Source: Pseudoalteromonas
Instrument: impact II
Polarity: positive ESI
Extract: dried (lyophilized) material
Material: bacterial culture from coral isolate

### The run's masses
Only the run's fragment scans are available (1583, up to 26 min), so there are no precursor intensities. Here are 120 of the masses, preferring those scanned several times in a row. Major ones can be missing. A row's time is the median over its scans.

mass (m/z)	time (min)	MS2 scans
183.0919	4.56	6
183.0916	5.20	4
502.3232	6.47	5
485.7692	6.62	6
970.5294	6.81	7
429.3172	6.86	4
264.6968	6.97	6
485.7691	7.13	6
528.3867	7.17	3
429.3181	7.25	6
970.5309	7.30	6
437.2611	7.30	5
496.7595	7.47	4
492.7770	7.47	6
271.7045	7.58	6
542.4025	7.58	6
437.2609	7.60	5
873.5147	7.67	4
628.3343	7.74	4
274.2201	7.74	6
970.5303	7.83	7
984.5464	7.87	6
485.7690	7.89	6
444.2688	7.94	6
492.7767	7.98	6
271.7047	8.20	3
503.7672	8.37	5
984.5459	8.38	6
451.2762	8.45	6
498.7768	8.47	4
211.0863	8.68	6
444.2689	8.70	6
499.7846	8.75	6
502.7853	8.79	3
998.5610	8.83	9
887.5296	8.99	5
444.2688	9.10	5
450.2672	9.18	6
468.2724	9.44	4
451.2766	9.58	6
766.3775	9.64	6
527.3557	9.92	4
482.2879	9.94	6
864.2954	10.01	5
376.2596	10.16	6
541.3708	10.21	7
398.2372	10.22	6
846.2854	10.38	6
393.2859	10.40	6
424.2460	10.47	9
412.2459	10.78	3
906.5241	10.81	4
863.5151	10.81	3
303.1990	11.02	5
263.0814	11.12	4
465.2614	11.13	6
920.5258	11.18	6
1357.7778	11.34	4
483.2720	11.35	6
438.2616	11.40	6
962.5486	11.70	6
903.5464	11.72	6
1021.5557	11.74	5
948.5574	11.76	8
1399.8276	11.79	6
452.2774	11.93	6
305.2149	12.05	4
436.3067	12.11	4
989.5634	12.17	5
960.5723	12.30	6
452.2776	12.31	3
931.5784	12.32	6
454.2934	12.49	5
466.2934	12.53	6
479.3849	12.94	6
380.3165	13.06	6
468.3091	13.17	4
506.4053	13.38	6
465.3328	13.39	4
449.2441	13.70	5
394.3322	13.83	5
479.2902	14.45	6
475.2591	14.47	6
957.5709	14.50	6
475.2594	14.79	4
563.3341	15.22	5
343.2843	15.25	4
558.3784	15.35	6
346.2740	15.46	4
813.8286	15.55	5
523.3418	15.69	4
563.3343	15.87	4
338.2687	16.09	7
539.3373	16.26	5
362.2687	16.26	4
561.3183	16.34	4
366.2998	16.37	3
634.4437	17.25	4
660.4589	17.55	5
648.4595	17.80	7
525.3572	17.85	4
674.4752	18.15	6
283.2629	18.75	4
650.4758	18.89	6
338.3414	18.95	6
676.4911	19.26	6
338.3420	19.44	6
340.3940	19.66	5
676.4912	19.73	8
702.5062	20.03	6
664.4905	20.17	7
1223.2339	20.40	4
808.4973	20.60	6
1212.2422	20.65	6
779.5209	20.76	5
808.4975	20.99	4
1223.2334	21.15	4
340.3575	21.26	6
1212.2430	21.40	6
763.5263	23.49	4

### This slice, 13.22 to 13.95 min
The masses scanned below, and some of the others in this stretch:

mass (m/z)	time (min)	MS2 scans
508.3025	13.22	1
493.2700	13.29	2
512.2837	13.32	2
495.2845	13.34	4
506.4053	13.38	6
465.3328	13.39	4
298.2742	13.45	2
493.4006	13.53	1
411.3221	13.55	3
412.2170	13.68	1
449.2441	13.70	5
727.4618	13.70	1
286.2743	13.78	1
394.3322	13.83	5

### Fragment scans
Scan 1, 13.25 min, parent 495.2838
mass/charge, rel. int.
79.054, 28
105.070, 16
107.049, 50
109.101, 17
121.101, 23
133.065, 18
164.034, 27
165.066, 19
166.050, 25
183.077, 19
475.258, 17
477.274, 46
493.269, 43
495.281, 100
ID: Neutral losses: H2O to 477.274. Low-mass fragments fit 121.101 C9H13+, 109.101 C8H13+, 107.049 C7H7O+, 105.070 C8H9+, 79.054 C6H7+. Formula candidates: C29H39N2O5+ 0.37. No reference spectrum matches.

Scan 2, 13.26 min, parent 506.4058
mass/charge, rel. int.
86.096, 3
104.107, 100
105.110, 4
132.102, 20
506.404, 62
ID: Low-mass fragments fit 132.102 C6H14NO2+, 104.107 C5H14NO+. Formula candidates: C27H56NO7+ 0.54. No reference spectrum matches.

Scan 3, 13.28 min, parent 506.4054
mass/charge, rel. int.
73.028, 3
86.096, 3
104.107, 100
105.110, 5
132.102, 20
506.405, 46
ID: Low-mass fragments fit 132.102 C6H14NO2+, 104.107 C5H14NO+. Formula candidates: C27H56NO7+ 0.81. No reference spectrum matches.

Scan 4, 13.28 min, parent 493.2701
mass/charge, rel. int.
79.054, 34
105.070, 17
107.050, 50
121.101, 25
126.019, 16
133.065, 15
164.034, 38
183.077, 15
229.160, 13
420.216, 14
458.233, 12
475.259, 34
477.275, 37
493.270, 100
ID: Likely formula C29H36N2O5 ([M+H]+, ion C29H37N2O5+).
Fragment ions:
- 493.270 = C29H37N2O5+ precursor
- 475.259 = C29H35N2O4+
- 458.233 = C29H32NO4+
- 420.216 = C26H30NO4+
- 164.034 = C8H6NO3+
- 133.065 = C9H9O+
- 126.019 = C5H4NO3+
- 121.101 = C9H13+
- 107.050 = C7H7O+
- 105.070 = C8H9+
- 79.054 = C6H7+

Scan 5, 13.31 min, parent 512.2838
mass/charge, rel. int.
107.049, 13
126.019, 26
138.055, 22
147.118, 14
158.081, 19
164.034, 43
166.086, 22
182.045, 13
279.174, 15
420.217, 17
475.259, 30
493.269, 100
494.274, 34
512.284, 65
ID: Low-mass fragments fit 158.081 C7H12NO3+, 138.055 C7H8NO2+, 126.019 C5H4NO3+, 107.049 C7H7O+. Formula: undetermined. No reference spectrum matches.

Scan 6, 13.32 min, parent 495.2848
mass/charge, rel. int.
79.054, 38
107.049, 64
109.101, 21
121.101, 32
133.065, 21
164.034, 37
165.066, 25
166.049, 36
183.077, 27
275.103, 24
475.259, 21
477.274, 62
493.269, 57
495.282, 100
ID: Likely formula C29H38N2O5 ([M+H]+, ion C29H39N2O5+).
Fragment ions:
- 495.282 = C29H39N2O5+ precursor
- 477.274 = C29H37N2O4+
- 275.103 = C14H15N2O4+
- 183.077 = C8H11N2O3+
- 166.049 = C8H8NO3+
- 165.066 = C8H9N2O2+
- 164.034 = C8H6NO3+
- 133.065 = C9H9O+
- 121.101 = C9H13+
- 109.101 = C8H13+
- 107.049 = C7H7O+
- 79.054 = C6H7+

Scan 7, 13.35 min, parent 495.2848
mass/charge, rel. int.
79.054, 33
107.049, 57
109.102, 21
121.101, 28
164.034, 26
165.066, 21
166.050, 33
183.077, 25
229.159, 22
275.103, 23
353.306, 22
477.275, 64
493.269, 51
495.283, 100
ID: Likely formula C29H38N2O5 ([M+H]+, ion C29H39N2O5+).
Fragment ions:
- 495.283 = C29H39N2O5+ precursor
- 477.275 = C29H37N2O4+
- 275.103 = C14H15N2O4+
- 229.159 = C16H21O+
- 183.077 = C8H11N2O3+
- 166.050 = C8H8NO3+
- 165.066 = C8H9N2O2+
- 164.034 = C8H6NO3+
- 121.101 = C9H13+
- 109.102 = C8H13+
- 107.049 = C7H7O+
- 79.054 = C6H7+

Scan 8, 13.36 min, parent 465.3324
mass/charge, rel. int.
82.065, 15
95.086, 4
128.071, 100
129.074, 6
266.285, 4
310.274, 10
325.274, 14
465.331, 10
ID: Precursor ion composition C26H45N2O5+; no structure assigned.
Fragment ions:
- 465.331 = C26H45N2O5+ precursor
- 325.274 = C20H37O3+
- 310.274 = C19H36NO2+
- 266.285 = C18H36N+
- 128.071 = C6H10NO2+
- 82.065 = C5H8N+

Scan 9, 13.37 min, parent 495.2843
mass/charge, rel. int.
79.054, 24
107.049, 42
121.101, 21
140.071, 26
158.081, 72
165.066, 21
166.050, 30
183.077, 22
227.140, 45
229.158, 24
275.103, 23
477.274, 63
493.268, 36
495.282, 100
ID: Neutral losses: H2O to 477.274. Formula candidates: C29H39N2O5+ 0.79. Under C29H39N2O5+: fragment formulas: 477.274 C29H37N2O4+, 275.103 C14H15N2O4+, 229.158 C16H21O+, 227.140 C11H19N2O3+, 166.050 C8H8NO3+, 165.066 C8H9N2O2+, 158.081 C7H12NO3+, 140.071 C7H10NO2+, 121.101 C9H13+, 107.049 C7H7O+, 79.054 C6H7+. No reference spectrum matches.

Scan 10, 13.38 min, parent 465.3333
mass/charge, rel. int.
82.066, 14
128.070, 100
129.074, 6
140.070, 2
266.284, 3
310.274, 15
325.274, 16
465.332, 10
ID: Low-mass fragments fit 128.070 C6H10NO2+, 82.066 C5H8N+. Formula candidates: C26H45N2O5+ 0.30. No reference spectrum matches.

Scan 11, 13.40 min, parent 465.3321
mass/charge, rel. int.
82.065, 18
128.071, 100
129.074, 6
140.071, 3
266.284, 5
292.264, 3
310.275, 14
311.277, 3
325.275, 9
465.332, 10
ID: Formula candidates: C26H45N2O5+ 0.88. Under C26H45N2O5+: fragments: 325.275 C20H37O3+, 310.275 C19H36NO2+, 266.284 C18H36N+, 128.071 C6H10NO2+, 82.065 C5H8N+. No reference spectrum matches.

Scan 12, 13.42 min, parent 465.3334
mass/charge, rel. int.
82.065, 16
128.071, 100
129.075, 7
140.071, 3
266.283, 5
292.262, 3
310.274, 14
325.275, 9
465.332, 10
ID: Low-mass fragments fit 128.071 C6H10NO2+, 82.065 C5H8N+. Formula candidates: C26H45N2O5+ 0.21. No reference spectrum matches.

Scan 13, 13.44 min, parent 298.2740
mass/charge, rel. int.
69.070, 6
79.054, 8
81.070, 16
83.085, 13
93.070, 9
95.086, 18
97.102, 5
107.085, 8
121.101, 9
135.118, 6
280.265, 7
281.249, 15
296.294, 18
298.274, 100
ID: A weak lead: NAE 16:1, C18H35NO2, [M+H]+.
Fragment ions:
- 298.274 = C18H36NO2+ precursor
- 281.249 = C18H33O2+
- 280.265 = C18H34NO+
- 135.118 = C10H15+
- 121.101 = C9H13+
- 107.085 = C8H11+
- 97.102 = C7H13+
- 95.086 = C7H11+
- 93.070 = C7H9+
- 83.085 = C6H11+
- 81.070 = C6H9+
- 79.054 = C6H7+
- 69.070 = C5H9+

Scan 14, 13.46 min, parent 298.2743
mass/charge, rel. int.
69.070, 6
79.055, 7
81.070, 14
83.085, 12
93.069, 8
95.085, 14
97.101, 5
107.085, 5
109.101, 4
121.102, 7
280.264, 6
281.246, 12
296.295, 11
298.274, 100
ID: A weak lead: NAE 16:1, C18H35NO2, [M+H]+.
Fragment ions:
- 298.274 = C18H36NO2+ precursor
- 280.264 = C18H34NO+
- 121.102 = C9H13+
- 109.101 = C8H13+
- 107.085 = C8H11+
- 97.101 = C7H13+
- 95.085 = C7H11+
- 93.069 = C7H9+
- 83.085 = C6H11+
- 81.070 = C6H9+
- 79.055 = C6H7+
- 69.070 = C5H9+

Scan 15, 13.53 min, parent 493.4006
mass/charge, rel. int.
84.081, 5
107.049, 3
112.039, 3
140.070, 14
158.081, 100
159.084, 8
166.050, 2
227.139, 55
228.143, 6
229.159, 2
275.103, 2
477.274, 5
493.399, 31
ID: Low-mass fragments fit 158.081 C7H12NO3+, 140.070 C7H10NO2+. Formula candidates: C29H53N2O4+ 0.29. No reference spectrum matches.

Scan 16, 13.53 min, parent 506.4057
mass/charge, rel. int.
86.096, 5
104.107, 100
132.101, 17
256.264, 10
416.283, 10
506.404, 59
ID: Low-mass fragments fit 104.107 C5H14NO+, 86.096 C5H12N+. Formula candidates: C27H56NO7+ 0.49. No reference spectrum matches.

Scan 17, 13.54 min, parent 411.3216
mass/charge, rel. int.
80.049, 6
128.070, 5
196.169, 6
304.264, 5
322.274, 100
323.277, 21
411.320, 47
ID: Best ion formula, uncertain: C23H43N2O4+. Class: Carboxylic acids and derivatives.
Fragment ions:
- 411.320 = C23H43N2O4+ precursor
- 322.274 = C20H36NO2+
- 304.264 = C20H34NO+
- 196.169 = C12H22NO+
- 128.070 = C6H10NO2+
- 80.049 = C5H6N+

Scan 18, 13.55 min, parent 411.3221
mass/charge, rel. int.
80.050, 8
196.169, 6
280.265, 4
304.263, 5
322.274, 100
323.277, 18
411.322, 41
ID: Best ion formula, uncertain: C23H43N2O4+. Class: Carboxylic acids and derivatives.
Fragment ions:
- 411.322 = C23H43N2O4+ precursor
- 322.274 = C20H36NO2+
- 304.263 = C20H34NO+
- 196.169 = C12H22NO+
- 80.050 = C5H6N+

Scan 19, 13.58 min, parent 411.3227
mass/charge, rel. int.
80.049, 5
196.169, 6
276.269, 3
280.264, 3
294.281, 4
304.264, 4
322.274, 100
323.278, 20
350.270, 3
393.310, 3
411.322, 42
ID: Best ion formula, uncertain: C23H43N2O4+. Class: Carboxylic acids and derivatives.
Fragment ions:
- 411.322 = C23H43N2O4+ precursor
- 322.274 = C20H36NO2+
- 196.169 = C12H22NO+
- 80.049 = C5H6N+

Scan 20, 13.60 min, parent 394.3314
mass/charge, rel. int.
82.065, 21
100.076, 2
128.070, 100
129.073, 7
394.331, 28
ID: Best ion formula, uncertain: C24H44NO3+.
Fragment ions:
- 394.331 = C24H44NO3+ precursor
- 128.070 = C6H10NO2+
- 82.065 = C5H8N+

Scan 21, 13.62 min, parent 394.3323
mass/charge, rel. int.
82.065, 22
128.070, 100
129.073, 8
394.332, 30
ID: Best ion formula, uncertain: C24H44NO3+.
Fragment ions:
- 394.332 = C24H44NO3+ precursor
- 128.070 = C6H10NO2+
- 82.065 = C5H8N+

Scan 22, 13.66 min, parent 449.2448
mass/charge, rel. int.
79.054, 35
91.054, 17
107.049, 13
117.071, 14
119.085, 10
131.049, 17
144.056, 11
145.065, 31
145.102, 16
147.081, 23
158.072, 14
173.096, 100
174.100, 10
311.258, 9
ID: Low-mass fragments fit 145.102 C11H13+, 107.049 C7H7O+, 91.054 C7H7+, 79.054 C6H7+. Formula: undetermined. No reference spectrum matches.

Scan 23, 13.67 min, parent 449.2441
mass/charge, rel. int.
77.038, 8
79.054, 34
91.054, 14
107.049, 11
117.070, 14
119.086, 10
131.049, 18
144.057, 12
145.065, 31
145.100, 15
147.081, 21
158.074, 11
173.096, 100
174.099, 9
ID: Low-mass fragments fit 119.086 C9H11+, 117.070 C9H9+, 107.049 C7H7O+, 91.054 C7H7+, 79.054 C6H7+. Formula: undetermined. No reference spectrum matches.

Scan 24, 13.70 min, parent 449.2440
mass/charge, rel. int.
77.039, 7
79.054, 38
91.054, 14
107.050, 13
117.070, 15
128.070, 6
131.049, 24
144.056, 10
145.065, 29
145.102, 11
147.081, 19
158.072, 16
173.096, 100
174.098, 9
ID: Low-mass fragments fit 117.070 C9H9+, 107.050 C7H7O+, 91.054 C7H7+, 79.054 C6H7+, 77.039 C6H5+. Formula: undetermined. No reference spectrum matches.

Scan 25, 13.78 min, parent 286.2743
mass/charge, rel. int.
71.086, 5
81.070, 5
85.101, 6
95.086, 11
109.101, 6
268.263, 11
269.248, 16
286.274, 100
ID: [M+H]+ of C17H35NO2; probably Pentadecanoyl Ethanolamide, CCCCCCCCCCCCCCC(=O)NCCO or a near isomer. Class: Organonitrogen compounds.
Structure candidates for C17H35NO2 [M+H]+, most likely first:
- Pentadecanoyl Ethanolamide, CCCCCCCCCCCCCCC(=O)NCCO: 0.13
- something else: 0.87
Fragment ions:
- 286.274 = C17H36NO2+ precursor
- 269.248 = C17H33O2+
- 268.263 = C17H34NO+
- 109.101 = C8H13+
- 95.086 = C7H11+
- 85.101 = C6H13+
- 81.070 = C6H9+
- 71.086 = C5H11+

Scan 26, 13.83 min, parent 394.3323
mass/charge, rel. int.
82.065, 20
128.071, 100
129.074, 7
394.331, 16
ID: Best ion formula, uncertain: C24H44NO3+.
Fragment ions:
- 394.331 = C24H44NO3+ precursor
- 128.071 = C6H10NO2+
- 82.065 = C5H8N+

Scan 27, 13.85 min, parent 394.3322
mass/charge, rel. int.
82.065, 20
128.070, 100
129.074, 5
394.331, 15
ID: Best ion formula, uncertain: C24H44NO3+.
Fragment ions:
- 394.331 = C24H44NO3+ precursor
- 128.070 = C6H10NO2+
- 82.065 = C5H8N+

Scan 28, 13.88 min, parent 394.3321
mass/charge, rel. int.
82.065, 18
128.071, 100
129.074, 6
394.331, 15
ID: Best ion formula, uncertain: C24H44NO3+.
Fragment ions:
- 394.331 = C24H44NO3+ precursor
- 128.071 = C6H10NO2+
- 82.065 = C5H8N+

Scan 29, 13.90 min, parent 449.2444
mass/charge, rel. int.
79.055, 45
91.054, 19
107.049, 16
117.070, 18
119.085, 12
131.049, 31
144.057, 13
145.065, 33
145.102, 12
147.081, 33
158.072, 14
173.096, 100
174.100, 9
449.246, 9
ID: Low-mass fragments fit 145.102 C11H13+, 119.085 C9H11+, 117.070 C9H9+, 107.049 C7H7O+, 91.054 C7H7+, 79.055 C6H7+. Formula candidates: C27H33N2O4+ 0.11. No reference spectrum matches.

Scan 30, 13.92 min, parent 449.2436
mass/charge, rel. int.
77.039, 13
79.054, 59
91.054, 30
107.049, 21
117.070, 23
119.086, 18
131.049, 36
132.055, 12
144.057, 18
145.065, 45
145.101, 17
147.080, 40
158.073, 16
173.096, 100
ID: Low-mass fragments fit 145.101 C11H13+, 119.086 C9H11+, 117.070 C9H9+, 107.049 C7H7O+, 91.054 C7H7+, 79.054 C6H7+, 77.039 C6H5+. Formula: undetermined. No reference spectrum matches.

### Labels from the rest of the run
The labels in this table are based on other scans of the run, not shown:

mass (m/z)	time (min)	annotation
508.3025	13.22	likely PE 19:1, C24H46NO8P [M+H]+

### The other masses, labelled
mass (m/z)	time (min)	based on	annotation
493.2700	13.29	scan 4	probably C29H36N2O5 [M+H]+
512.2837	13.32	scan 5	unknown
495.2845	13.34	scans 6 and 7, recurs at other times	probably C29H38N2O5 [M+H]+ (perhaps background, or a peak's tail)
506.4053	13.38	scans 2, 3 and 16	unknown
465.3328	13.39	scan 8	C26H45N2O5+
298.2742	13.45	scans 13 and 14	tentatively NAE 16:1, C18H35NO2 [M+H]+
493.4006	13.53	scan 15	unknown
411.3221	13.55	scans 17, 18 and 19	tentatively C23H43N2O4+
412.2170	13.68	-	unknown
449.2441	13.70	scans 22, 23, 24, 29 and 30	unknown
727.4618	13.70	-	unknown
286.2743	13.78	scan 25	likely Pentadecanoyl Ethanolamide or an isomer, C17H35NO2 [M+H]+
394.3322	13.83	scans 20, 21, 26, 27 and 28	tentatively C24H44NO3+